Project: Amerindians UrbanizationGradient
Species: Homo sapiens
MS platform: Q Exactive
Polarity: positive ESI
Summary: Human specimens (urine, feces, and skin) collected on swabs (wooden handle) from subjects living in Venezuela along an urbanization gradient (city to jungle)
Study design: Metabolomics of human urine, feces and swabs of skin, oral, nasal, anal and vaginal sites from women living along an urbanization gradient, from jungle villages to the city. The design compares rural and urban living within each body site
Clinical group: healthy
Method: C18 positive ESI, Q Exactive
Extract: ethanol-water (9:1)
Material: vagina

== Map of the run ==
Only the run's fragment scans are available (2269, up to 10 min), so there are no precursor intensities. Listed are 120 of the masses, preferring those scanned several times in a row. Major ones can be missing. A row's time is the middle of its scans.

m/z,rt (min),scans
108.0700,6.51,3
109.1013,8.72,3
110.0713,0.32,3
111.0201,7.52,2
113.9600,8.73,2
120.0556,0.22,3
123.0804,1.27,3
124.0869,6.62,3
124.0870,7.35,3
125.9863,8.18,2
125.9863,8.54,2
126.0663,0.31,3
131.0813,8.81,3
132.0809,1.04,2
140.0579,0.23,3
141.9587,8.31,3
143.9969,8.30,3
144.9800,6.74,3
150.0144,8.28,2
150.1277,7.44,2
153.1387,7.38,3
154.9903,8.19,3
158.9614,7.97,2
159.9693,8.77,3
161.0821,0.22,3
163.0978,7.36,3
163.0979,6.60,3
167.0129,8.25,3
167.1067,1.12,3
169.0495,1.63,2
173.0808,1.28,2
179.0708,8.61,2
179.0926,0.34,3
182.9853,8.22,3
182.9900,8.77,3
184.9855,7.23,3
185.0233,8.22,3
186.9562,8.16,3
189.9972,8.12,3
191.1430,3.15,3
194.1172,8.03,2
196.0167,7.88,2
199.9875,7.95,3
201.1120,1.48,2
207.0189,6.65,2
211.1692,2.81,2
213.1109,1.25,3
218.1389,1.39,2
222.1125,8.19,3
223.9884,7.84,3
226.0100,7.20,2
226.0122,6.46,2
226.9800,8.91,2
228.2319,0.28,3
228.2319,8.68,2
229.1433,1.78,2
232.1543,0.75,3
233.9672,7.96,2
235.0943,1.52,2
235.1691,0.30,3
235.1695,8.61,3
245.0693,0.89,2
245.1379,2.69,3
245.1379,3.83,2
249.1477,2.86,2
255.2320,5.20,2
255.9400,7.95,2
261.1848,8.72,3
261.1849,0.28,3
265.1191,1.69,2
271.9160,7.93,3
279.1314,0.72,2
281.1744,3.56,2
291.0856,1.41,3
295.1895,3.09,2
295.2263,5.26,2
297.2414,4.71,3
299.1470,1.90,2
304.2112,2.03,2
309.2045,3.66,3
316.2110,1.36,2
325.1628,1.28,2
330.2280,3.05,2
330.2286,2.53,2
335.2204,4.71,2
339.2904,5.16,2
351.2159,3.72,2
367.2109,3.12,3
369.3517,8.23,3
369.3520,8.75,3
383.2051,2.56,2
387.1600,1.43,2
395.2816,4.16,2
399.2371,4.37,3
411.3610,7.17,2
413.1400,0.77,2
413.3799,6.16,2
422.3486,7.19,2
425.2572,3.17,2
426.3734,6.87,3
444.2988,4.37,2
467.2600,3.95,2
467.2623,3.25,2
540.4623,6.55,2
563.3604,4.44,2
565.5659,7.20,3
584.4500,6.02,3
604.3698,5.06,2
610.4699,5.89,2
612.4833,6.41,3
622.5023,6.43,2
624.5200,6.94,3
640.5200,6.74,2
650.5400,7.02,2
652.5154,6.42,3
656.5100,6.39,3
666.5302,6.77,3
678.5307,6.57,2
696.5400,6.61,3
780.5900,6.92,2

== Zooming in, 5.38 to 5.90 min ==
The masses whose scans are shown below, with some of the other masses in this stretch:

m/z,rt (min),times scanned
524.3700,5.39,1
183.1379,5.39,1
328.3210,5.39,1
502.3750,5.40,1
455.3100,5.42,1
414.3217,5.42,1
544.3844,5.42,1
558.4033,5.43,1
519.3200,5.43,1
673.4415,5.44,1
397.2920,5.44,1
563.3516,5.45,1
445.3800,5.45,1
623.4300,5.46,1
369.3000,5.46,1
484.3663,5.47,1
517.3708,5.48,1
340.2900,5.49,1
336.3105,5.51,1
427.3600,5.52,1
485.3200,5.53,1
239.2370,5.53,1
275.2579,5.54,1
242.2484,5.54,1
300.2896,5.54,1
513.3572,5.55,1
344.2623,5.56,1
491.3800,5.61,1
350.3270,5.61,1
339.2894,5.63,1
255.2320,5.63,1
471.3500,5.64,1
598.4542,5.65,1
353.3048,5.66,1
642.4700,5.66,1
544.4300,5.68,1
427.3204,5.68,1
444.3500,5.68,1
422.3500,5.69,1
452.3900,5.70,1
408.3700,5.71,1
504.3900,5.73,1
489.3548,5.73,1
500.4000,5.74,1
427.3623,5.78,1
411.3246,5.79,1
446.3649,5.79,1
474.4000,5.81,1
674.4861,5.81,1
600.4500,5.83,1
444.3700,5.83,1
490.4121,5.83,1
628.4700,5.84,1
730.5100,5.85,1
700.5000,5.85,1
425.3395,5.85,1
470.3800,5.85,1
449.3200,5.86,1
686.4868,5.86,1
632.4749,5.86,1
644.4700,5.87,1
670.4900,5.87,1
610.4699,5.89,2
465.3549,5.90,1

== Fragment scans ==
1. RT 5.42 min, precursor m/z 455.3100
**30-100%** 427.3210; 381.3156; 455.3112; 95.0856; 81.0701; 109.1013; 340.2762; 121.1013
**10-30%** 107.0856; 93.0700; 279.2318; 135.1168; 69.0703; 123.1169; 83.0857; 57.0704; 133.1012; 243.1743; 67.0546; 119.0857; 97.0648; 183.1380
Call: Small ions: 135.1168 C10H15+, 123.1169 C9H15+, 119.0857 C9H11+, 109.1013 C8H13+, 107.0856 C8H11+, 95.0856 C7H11+, 93.0700 C7H9+, 83.0857 C6H11+, 81.0701 C6H9+, 69.0703 C5H9+, 67.0546 C5H7+, 57.0704 C4H9+.

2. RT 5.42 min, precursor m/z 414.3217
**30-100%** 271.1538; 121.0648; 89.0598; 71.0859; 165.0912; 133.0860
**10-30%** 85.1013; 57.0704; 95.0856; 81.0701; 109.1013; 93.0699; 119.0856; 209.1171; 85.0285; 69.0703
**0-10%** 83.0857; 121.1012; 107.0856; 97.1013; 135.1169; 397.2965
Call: Tentatively nonoxynol 4, CCCCCCCCCc1ccc(OCCOCCOCCOCCO)cc1 or a related isomer (C23H40O5, [M+NH4]+).
Peaks: 397.2965 C23H41O5+ (NH3 lost); 271.1538 C14H23O5+ (C9H21N lost); 209.1171 C12H17O3+; 165.0912 C10H13O2+; 135.1169 C10H15+; 121.0648 C8H9O+; 119.0856 C9H11+; 109.1013 C8H13+; 107.0856 C8H11+; 97.1013 C7H13+; 95.0856 C7H11+; 93.0699 C7H9+; 85.1013 C6H13+; 85.0285 C4H5O2+; 83.0857 C6H11+; 81.0701 C6H9+; 71.0859 C5H11+; 69.0703 C5H9+; 57.0704 C4H9+

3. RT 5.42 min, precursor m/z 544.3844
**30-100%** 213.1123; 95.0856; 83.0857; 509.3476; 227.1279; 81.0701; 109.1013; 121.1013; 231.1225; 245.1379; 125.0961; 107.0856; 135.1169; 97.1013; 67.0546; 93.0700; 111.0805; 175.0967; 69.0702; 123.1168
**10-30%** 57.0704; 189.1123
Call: Mass differences fit H2O + NH3 to 509.3476. Formula candidates: C29H54NO8+, score 0.68. If C29H54NO8+: assigned product ions: 509.3476 C29H49O7+, 245.1379 C12H21O5+, 231.1225 C11H19O5+, 227.1279 C12H19O4+, 213.1123 C11H17O4+, 189.1123 C9H17O4+, 175.0967 C8H15O4+, 135.1169 C10H15+, 123.1168 C9H15+, 111.0805 C7H11O+, 109.1013 C8H13+, 107.0856 C8H11+, 97.1013 C7H13+, 95.0856 C7H11+, 93.0700 C7H9+, 83.0857 C6H11+, 81.0701 C6H9+, 69.0702 C5H9+, 67.0546 C5H7+, 57.0704 C4H9+.

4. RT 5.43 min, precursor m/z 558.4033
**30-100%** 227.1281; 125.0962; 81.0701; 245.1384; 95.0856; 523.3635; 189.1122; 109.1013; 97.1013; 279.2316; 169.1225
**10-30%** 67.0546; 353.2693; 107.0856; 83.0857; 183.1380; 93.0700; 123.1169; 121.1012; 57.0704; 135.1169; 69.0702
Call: Ion formula probably C30H56NO8+.
Peaks: 523.3635 C30H51O7+ (H2O + NH3 lost); 353.2693 C21H37O4+; 279.2316 C18H31O2+; 245.1384 C12H21O5+; 227.1281 C12H19O4+; 189.1122 C9H17O4+; 183.1380 C11H19O2+; 169.1225 C10H17O2+; 135.1169 C10H15+; 123.1169 C9H15+; 109.1013 C8H13+; 107.0856 C8H11+; 97.1013 C7H13+; 95.0856 C7H11+; 93.0700 C7H9+; 83.0857 C6H11+; 81.0701 C6H9+; 69.0702 C5H9+; 67.0546 C5H7+; 57.0704 C4H9+

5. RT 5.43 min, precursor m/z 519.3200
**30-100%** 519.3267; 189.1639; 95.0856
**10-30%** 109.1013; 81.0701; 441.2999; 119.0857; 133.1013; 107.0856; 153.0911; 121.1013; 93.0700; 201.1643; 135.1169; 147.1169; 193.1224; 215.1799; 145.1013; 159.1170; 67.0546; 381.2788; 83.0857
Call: Small ions: 159.1170 C12H15+, 147.1169 C11H15+, 145.1013 C11H13+, 135.1169 C10H15+, 119.0857 C9H11+, 109.1013 C8H13+, 107.0856 C8H11+, 95.0856 C7H11+, 93.0700 C7H9+, 83.0857 C6H11+, 81.0701 C6H9+, 67.0546 C5H7+.

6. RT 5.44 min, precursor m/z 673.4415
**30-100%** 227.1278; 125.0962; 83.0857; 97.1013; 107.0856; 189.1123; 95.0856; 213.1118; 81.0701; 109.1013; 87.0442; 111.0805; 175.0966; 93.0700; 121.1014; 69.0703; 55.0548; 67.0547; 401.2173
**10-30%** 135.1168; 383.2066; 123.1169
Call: Small ions: 135.1168 C10H15+, 123.1169 C9H15+, 109.1013 C8H13+, 107.0856 C8H11+, 97.1013 C7H13+, 95.0856 C7H11+, 93.0700 C7H9+, 87.0442 C4H7O2+, 83.0857 C6H11+, 81.0701 C6H9+, 69.0703 C5H9+, 67.0547 C5H7+, 55.0548 C4H7+. Formula candidates: C36H66O9P+, score 0.18; C38H61N2O8+, score 0.08.

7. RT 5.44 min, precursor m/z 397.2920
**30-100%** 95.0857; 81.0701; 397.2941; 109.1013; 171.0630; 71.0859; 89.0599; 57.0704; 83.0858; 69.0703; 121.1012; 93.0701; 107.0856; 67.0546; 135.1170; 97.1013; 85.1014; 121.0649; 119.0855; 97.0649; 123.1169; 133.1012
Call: Small ions: 135.1170 C10H15+, 123.1169 C9H15+, 119.0855 C9H11+, 109.1013 C8H13+, 107.0856 C8H11+, 97.1013 C7H13+, 95.0857 C7H11+, 93.0701 C7H9+, 89.0599 C4H9O2+, 85.1014 C6H13+, 83.0858 C6H11+, 81.0701 C6H9+, 71.0859 C5H11+, 69.0703 C5H9+, 67.0546 C5H7+, 57.0704 C4H9+. Possible markers: 89.0599 (polyethylene glycol unit).

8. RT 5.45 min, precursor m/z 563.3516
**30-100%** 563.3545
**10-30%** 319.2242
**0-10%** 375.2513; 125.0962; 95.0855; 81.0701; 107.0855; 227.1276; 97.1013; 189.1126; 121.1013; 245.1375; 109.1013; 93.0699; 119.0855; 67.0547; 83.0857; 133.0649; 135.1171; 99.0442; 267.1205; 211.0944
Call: Ion formula probably C30H52NaO8+.
Peaks: 563.3545 C30H52NaO8+ (precursor); 319.2242 C18H32NaO3+; 267.1205 C12H20NaO5+; 227.1276 C12H19O4+; 211.0944 C9H16NaO4+; 189.1126 C9H17O4+; 135.1171 C10H15+; 133.0649 C9H9O+; 119.0855 C9H11+; 109.1013 C8H13+; 107.0855 C8H11+; 99.0442 C5H7O2+; 97.1013 C7H13+; 95.0855 C7H11+; 93.0699 C7H9+; 83.0857 C6H11+; 81.0701 C6H9+; 67.0547 C5H7+

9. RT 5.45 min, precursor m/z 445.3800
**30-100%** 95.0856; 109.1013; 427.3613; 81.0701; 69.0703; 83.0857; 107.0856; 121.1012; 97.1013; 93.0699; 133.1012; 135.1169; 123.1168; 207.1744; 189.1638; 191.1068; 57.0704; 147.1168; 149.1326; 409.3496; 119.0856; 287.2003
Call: Small ions: 149.1326 C11H17+, 147.1168 C11H15+, 135.1169 C10H15+, 123.1168 C9H15+, 119.0856 C9H11+, 109.1013 C8H13+, 107.0856 C8H11+, 97.1013 C7H13+, 95.0856 C7H11+, 93.0699 C7H9+, 83.0857 C6H11+, 81.0701 C6H9+, 69.0703 C5H9+, 57.0704 C4H9+.

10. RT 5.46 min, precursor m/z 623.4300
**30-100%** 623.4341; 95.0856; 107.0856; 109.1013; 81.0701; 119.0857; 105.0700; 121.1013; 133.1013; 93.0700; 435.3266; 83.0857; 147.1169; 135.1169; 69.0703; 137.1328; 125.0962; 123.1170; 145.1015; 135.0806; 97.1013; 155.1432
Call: Ion formula probably C39H59O6+.
Peaks: 623.4341 C39H59O6+ (precursor); 435.3266 C30H43O2+ (C9H16O4 lost); 155.1432 C10H19O+; 147.1169 C11H15+; 145.1015 C11H13+; 137.1328 C10H17+; 135.1169 C10H15+; 123.1170 C9H15+; 119.0857 C9H11+; 109.1013 C8H13+; 107.0856 C8H11+; 105.0700 C8H9+; 97.1013 C7H13+; 95.0856 C7H11+; 93.0700 C7H9+; 83.0857 C6H11+; 81.0701 C6H9+; 69.0703 C5H9+

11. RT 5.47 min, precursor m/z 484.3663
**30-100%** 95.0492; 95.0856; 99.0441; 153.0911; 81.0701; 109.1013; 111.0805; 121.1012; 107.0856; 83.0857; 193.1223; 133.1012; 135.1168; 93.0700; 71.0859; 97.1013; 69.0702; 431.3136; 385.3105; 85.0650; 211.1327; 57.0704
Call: Ion formula probably C27H50NO6+. This ion alone may not settle the call.
Peaks: 431.3136 C27H43O4+ (2 H2O + NH3 lost); 385.3105 C26H41O2+; 211.1327 C12H19O3+; 193.1223 C12H17O2+; 153.0911 C9H13O2+; 135.1168 C10H15+; 111.0805 C7H11O+; 109.1013 C8H13+; 107.0856 C8H11+; 99.0441 C5H7O2+; 97.1013 C7H13+; 95.0856 C7H11+; 95.0492 C6H7O+; 93.0700 C7H9+; 85.0650 C5H9O+; 83.0857 C6H11+; 81.0701 C6H9+; 71.0859 C5H11+; 69.0702 C5H9+; 57.0704 C4H9+

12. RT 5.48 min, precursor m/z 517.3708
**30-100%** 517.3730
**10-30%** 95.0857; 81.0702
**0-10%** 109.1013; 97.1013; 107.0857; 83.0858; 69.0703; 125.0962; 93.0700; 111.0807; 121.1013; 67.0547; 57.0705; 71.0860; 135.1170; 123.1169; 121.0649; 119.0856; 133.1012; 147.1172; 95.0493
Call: Ion formula probably C28H53O8+. This scan alone may not settle the call.
Peaks: 517.3730 C28H53O8+ (precursor); 147.1172 C11H15+; 135.1170 C10H15+; 123.1169 C9H15+; 121.0649 C8H9O+; 119.0856 C9H11+; 111.0807 C7H11O+; 109.1013 C8H13+; 107.0857 C8H11+; 97.1013 C7H13+; 95.0857 C7H11+; 95.0493 C6H7O+; 93.0700 C7H9+; 83.0858 C6H11+; 81.0702 C6H9+; 71.0860 C5H11+; 69.0703 C5H9+; 67.0547 C5H7+; 57.0705 C4H9+

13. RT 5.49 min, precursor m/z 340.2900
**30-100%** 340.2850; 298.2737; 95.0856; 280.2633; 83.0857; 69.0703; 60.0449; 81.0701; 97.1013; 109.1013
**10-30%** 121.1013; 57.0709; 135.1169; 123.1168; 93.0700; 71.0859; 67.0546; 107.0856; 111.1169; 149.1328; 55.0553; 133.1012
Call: Small ions: 135.1169 C10H15+, 123.1168 C9H15+, 111.1169 C8H15+, 109.1013 C8H13+, 107.0856 C8H11+, 97.1013 C7H13+, 95.0856 C7H11+, 93.0700 C7H9+, 83.0857 C6H11+, 81.0701 C6H9+, 71.0859 C5H11+, 69.0703 C5H9+, 67.0546 C5H7+, 60.0449 C2H6NO+.

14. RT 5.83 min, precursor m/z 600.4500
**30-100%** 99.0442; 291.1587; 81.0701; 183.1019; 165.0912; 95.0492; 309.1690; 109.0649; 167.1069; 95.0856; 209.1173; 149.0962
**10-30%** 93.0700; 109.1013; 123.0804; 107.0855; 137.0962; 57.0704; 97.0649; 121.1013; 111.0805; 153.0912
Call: Ion C33H62NO8+, likely [M+NH4]+ of C33H58O8; structure open. This scan alone may not settle the call.
Peaks: 309.1690 C17H25O5+; 291.1587 C17H23O4+; 209.1173 C12H17O3+; 183.1019 C10H15O3+; 167.1069 C10H15O2+; 165.0912 C10H13O2+; 153.0912 C9H13O2+; 149.0962 C10H13O+; 137.0962 C9H13O+; 111.0805 C7H11O+; 109.1013 C8H13+; 109.0649 C7H9O+; 107.0855 C8H11+; 99.0442 C5H7O2+; 97.0649 C6H9O+; 95.0856 C7H11+; 95.0492 C6H7O+; 93.0700 C7H9+; 81.0701 C6H9+; 57.0704 C4H9+

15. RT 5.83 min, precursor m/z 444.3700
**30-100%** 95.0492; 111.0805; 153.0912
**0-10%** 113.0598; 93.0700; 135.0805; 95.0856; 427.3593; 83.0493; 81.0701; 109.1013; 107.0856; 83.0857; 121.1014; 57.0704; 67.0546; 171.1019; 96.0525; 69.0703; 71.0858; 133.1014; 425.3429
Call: Ion formula probably C25H50NO5+.
Peaks: 153.0912 C9H13O2+; 113.0598 C6H9O2+; 111.0805 C7H11O+; 95.0492 C6H7O+; 93.0700 C7H9+

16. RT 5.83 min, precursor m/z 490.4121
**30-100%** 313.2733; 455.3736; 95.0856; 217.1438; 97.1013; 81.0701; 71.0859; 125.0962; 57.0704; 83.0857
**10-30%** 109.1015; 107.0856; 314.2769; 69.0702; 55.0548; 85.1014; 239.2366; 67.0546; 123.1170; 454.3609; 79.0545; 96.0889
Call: Ion formula probably C27H56NO6+.
Peaks: 455.3736 C27H51O5+ (H2O + NH3 lost); 313.2733 C19H37O3+ (C8H19NO3 lost); 239.2366 C16H31O+; 217.1438 C11H21O4+; 123.1170 C9H15+; 109.1015 C8H13+; 107.0856 C8H11+; 97.1013 C7H13+; 95.0856 C7H11+; 85.1014 C6H13+; 83.0857 C6H11+; 81.0701 C6H9+; 79.0545 C6H7+; 71.0859 C5H11+; 69.0702 C5H9+; 67.0546 C5H7+; 57.0704 C4H9+; 55.0548 C4H7+

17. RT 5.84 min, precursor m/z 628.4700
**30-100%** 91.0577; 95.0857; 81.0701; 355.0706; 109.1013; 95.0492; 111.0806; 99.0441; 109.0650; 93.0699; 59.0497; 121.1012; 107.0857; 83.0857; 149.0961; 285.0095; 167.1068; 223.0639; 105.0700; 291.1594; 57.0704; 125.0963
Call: Ion formula probably C35H67NO6P+. This ion alone may not settle the call.
Peaks: 167.1068 C10H15O2+; 149.0961 C10H13O+; 111.0806 C7H11O+; 109.1013 C8H13+; 109.0650 C7H9O+; 107.0857 C8H11+; 105.0700 C8H9+; 99.0441 C5H7O2+; 95.0857 C7H11+; 95.0492 C6H7O+; 93.0699 C7H9+; 83.0857 C6H11+; 81.0701 C6H9+; 59.0497 C3H7O+; 57.0704 C4H9+

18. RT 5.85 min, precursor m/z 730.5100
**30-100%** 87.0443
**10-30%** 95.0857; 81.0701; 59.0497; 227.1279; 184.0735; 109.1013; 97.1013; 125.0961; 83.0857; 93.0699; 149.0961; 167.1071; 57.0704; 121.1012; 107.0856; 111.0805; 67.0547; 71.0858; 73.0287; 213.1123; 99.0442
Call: Ion formula probably C39H72NO11+.
Peaks: 227.1279 C12H19O4+; 213.1123 C11H17O4+; 167.1071 C10H15O2+; 149.0961 C10H13O+; 111.0805 C7H11O+; 109.1013 C8H13+; 107.0856 C8H11+; 99.0442 C5H7O2+; 97.1013 C7H13+; 95.0857 C7H11+; 93.0699 C7H9+; 87.0443 C4H7O2+; 83.0857 C6H11+; 81.0701 C6H9+; 73.0287 C3H5O2+; 71.0858 C5H11+; 67.0547 C5H7+; 59.0497 C3H7O+; 57.0704 C4H9+

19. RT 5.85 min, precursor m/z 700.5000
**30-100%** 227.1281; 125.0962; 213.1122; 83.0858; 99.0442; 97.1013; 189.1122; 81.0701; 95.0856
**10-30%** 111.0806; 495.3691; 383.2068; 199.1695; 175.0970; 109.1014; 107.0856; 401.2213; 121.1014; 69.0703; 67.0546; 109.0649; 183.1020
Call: Ion formula probably C38H70NO10+.
Peaks: 495.3691 C29H51O6+; 383.2068 C20H31O7+; 227.1281 C12H19O4+; 213.1122 C11H17O4+; 199.1695 C12H23O2+; 189.1122 C9H17O4+; 183.1020 C10H15O3+; 175.0970 C8H15O4+; 111.0806 C7H11O+; 109.1014 C8H13+; 109.0649 C7H9O+; 107.0856 C8H11+; 99.0442 C5H7O2+; 97.1013 C7H13+; 95.0856 C7H11+; 83.0858 C6H11+; 81.0701 C6H9+; 69.0703 C5H9+; 67.0546 C5H7+

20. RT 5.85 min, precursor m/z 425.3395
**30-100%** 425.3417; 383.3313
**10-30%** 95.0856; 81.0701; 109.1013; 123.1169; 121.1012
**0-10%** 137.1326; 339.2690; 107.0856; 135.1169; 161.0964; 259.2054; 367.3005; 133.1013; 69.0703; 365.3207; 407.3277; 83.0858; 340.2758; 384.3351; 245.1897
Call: Ion formula probably C29H45O2+. Likely class: Steroids and steroid derivatives. This scan alone may not settle the call.
Peaks: 425.3417 C29H45O2+ (precursor); 383.3313 C27H43O+ (C2H2O lost); 367.3005 C26H39O+ (C3H6O lost); 365.3207 C27H41+ (C2H4O2 lost); 339.2690 C24H35O+ (C5H10O lost); 259.2054 C18H27O+ (C11H18O lost); 245.1897 C17H25O+ (C12H20O lost); 161.0964 C11H13O+; 137.1326 C10H17+; 135.1169 C10H15+; 123.1169 C9H15+; 109.1013 C8H13+; 107.0856 C8H11+; 95.0856 C7H11+; 83.0858 C6H11+; 81.0701 C6H9+; 69.0703 C5H9+

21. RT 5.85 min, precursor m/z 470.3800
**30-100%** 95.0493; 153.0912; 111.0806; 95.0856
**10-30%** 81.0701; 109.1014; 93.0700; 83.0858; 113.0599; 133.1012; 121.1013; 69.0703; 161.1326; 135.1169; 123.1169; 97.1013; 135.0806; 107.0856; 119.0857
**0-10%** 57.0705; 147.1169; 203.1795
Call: Small ions: 161.1326 C12H17+, 147.1169 C11H15+, 135.1169 C10H15+, 123.1169 C9H15+, 119.0857 C9H11+, 109.1014 C8H13+, 107.0856 C8H11+, 97.1013 C7H13+, 95.0856 C7H11+, 93.0700 C7H9+, 83.0858 C6H11+, 81.0701 C6H9+, 69.0703 C5H9+, 57.0705 C4H9+.

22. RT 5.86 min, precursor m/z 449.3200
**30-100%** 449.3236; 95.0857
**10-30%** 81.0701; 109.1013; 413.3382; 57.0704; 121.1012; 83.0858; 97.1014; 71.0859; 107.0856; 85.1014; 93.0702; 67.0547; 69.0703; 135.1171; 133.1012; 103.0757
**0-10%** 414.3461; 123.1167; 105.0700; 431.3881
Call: Small ions: 135.1171 C10H15+, 123.1167 C9H15+, 109.1013 C8H13+, 107.0856 C8H11+, 105.0700 C8H9+, 103.0757 C5H11O2+, 97.1014 C7H13+, 95.0857 C7H11+, 93.0702 C7H9+, 85.1014 C6H13+, 83.0858 C6H11+, 81.0701 C6H9+, 71.0859 C5H11+, 69.0703 C5H9+, 67.0547 C5H7+, 57.0704 C4H9+. Formula candidates: C34H41+, score 0.25.

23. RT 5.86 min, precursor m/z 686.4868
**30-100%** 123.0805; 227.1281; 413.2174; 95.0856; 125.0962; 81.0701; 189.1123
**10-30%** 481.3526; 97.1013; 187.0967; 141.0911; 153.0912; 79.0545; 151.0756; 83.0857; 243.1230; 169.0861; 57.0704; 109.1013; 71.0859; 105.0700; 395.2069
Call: Ion formula probably C37H68NO10+.
Peaks: 481.3526 C28H49O6+; 413.2174 C21H33O8+; 243.1230 C12H19O5+; 227.1281 C12H19O4+; 189.1123 C9H17O4+; 187.0967 C9H15O4+; 169.0861 C9H13O3+; 153.0912 C9H13O2+; 151.0756 C9H11O2+; 141.0911 C8H13O2+; 109.1013 C8H13+; 105.0700 C8H9+; 97.1013 C7H13+; 95.0856 C7H11+; 83.0857 C6H11+; 81.0701 C6H9+; 79.0545 C6H7+; 71.0859 C5H11+; 57.0704 C4H9+

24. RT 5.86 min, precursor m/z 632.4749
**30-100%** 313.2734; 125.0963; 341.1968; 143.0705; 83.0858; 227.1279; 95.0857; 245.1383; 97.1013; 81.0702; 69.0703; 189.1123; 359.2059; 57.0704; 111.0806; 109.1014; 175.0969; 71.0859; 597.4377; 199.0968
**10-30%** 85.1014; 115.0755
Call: Ion formula probably C34H66NO9+.
Peaks: 597.4377 C34H61O8+ (H2O + NH3 lost); 359.2059 C18H31O7+; 341.1968 C18H29O6+; 313.2734 C19H37O3+; 245.1383 C12H21O5+; 227.1279 C12H19O4+; 199.0968 C10H15O4+; 189.1123 C9H17O4+; 175.0969 C8H15O4+; 143.0705 C7H11O3+; 115.0755 C6H11O2+; 111.0806 C7H11O+; 109.1014 C8H13+; 97.1013 C7H13+; 95.0857 C7H11+; 85.1014 C6H13+; 83.0858 C6H11+; 81.0702 C6H9+; 71.0859 C5H11+; 69.0703 C5H9+; 57.0704 C4H9+

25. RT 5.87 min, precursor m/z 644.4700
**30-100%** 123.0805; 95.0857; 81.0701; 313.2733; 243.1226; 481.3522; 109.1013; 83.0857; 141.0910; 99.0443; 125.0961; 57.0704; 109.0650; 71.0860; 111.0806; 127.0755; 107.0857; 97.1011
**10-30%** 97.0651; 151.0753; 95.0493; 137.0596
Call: Ion C35H66NO9+, likely [M+NH4]+ of C35H62O9; structure open.
Peaks: 481.3522 C28H49O6+ (C7H17NO3 lost); 313.2733 C19H37O3+; 243.1226 C12H19O5+; 151.0753 C9H11O2+; 141.0910 C8H13O2+; 137.0596 C8H9O2+; 127.0755 C7H11O2+; 111.0806 C7H11O+; 109.1013 C8H13+; 109.0650 C7H9O+; 107.0857 C8H11+; 99.0443 C5H7O2+; 97.1011 C7H13+; 97.0651 C6H9O+; 95.0857 C7H11+; 95.0493 C6H7O+; 83.0857 C6H11+; 81.0701 C6H9+; 71.0860 C5H11+; 57.0704 C4H9+

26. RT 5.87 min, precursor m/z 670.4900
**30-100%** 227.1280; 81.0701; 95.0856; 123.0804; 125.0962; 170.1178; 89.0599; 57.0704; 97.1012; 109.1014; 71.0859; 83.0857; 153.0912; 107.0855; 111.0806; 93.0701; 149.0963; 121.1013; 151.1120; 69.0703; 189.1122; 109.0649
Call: Ion formula probably C37H68NO9+. This ion alone may not settle the call.
Peaks: 227.1280 C12H19O4+; 189.1122 C9H17O4+; 170.1178 C9H16NO2+; 153.0912 C9H13O2+; 151.1120 C10H15O+; 149.0963 C10H13O+; 111.0806 C7H11O+; 109.1014 C8H13+; 109.0649 C7H9O+; 107.0855 C8H11+; 97.1012 C7H13+; 95.0856 C7H11+; 93.0701 C7H9+; 83.0857 C6H11+; 81.0701 C6H9+; 71.0859 C5H11+; 69.0703 C5H9+; 57.0704 C4H9+

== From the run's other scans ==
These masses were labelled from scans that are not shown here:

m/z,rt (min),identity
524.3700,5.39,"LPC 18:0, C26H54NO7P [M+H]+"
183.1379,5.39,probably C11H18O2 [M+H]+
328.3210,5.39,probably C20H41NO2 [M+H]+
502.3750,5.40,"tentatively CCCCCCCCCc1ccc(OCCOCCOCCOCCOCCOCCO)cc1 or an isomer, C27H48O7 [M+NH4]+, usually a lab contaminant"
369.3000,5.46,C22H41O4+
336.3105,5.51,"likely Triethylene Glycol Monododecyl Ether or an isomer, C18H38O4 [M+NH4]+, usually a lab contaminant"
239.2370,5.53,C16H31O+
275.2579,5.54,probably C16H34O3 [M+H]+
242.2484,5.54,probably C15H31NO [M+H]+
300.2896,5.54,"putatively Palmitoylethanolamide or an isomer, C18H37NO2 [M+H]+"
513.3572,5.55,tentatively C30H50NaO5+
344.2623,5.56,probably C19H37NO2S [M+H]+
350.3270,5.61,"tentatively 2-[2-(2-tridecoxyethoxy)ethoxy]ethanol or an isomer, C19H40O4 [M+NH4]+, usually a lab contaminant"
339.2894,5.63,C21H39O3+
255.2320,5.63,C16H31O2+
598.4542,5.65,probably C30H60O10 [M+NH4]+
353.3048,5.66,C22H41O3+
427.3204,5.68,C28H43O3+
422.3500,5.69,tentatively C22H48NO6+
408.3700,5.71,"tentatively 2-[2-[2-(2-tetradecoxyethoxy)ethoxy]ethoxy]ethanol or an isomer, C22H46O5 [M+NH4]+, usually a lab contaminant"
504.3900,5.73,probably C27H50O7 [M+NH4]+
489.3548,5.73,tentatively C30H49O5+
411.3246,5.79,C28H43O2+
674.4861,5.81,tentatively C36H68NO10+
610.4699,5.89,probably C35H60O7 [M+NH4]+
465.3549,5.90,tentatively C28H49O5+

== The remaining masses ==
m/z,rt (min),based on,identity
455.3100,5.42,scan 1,not assigned
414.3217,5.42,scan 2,"tentatively nonoxynol 4 or an isomer, C23H40O5 [M+NH4]+, usually a lab contaminant"
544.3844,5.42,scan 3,not assigned
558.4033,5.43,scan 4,tentatively C30H56NO8+
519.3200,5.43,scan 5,not assigned
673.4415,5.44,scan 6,not assigned
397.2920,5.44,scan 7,not assigned
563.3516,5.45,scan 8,tentatively C30H52NaO8+
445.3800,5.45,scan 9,not assigned
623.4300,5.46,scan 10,tentatively C39H59O6+
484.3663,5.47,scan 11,tentatively C27H50NO6+
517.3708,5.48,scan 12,tentatively C28H53O8+
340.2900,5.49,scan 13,not assigned
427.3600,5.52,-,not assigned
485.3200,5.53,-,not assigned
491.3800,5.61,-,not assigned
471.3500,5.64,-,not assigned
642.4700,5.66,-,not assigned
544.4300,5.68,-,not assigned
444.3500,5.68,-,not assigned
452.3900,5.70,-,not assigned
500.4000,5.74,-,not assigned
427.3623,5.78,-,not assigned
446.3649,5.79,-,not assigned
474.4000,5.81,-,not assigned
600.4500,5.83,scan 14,probably C33H58O8 [M+NH4]+
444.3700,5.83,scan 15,tentatively C25H50NO5+
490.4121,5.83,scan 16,tentatively C27H56NO6+
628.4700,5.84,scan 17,tentatively C35H67NO6P+
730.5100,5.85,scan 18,tentatively C39H72NO11+
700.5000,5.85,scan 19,tentatively C38H70NO10+
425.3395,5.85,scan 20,tentatively C29H45O2+
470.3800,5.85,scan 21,not assigned
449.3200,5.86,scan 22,not assigned
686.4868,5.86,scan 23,tentatively C37H68NO10+
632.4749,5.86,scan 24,tentatively C34H66NO9+
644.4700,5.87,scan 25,probably C35H62O9 [M+NH4]+
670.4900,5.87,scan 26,tentatively C37H68NO9+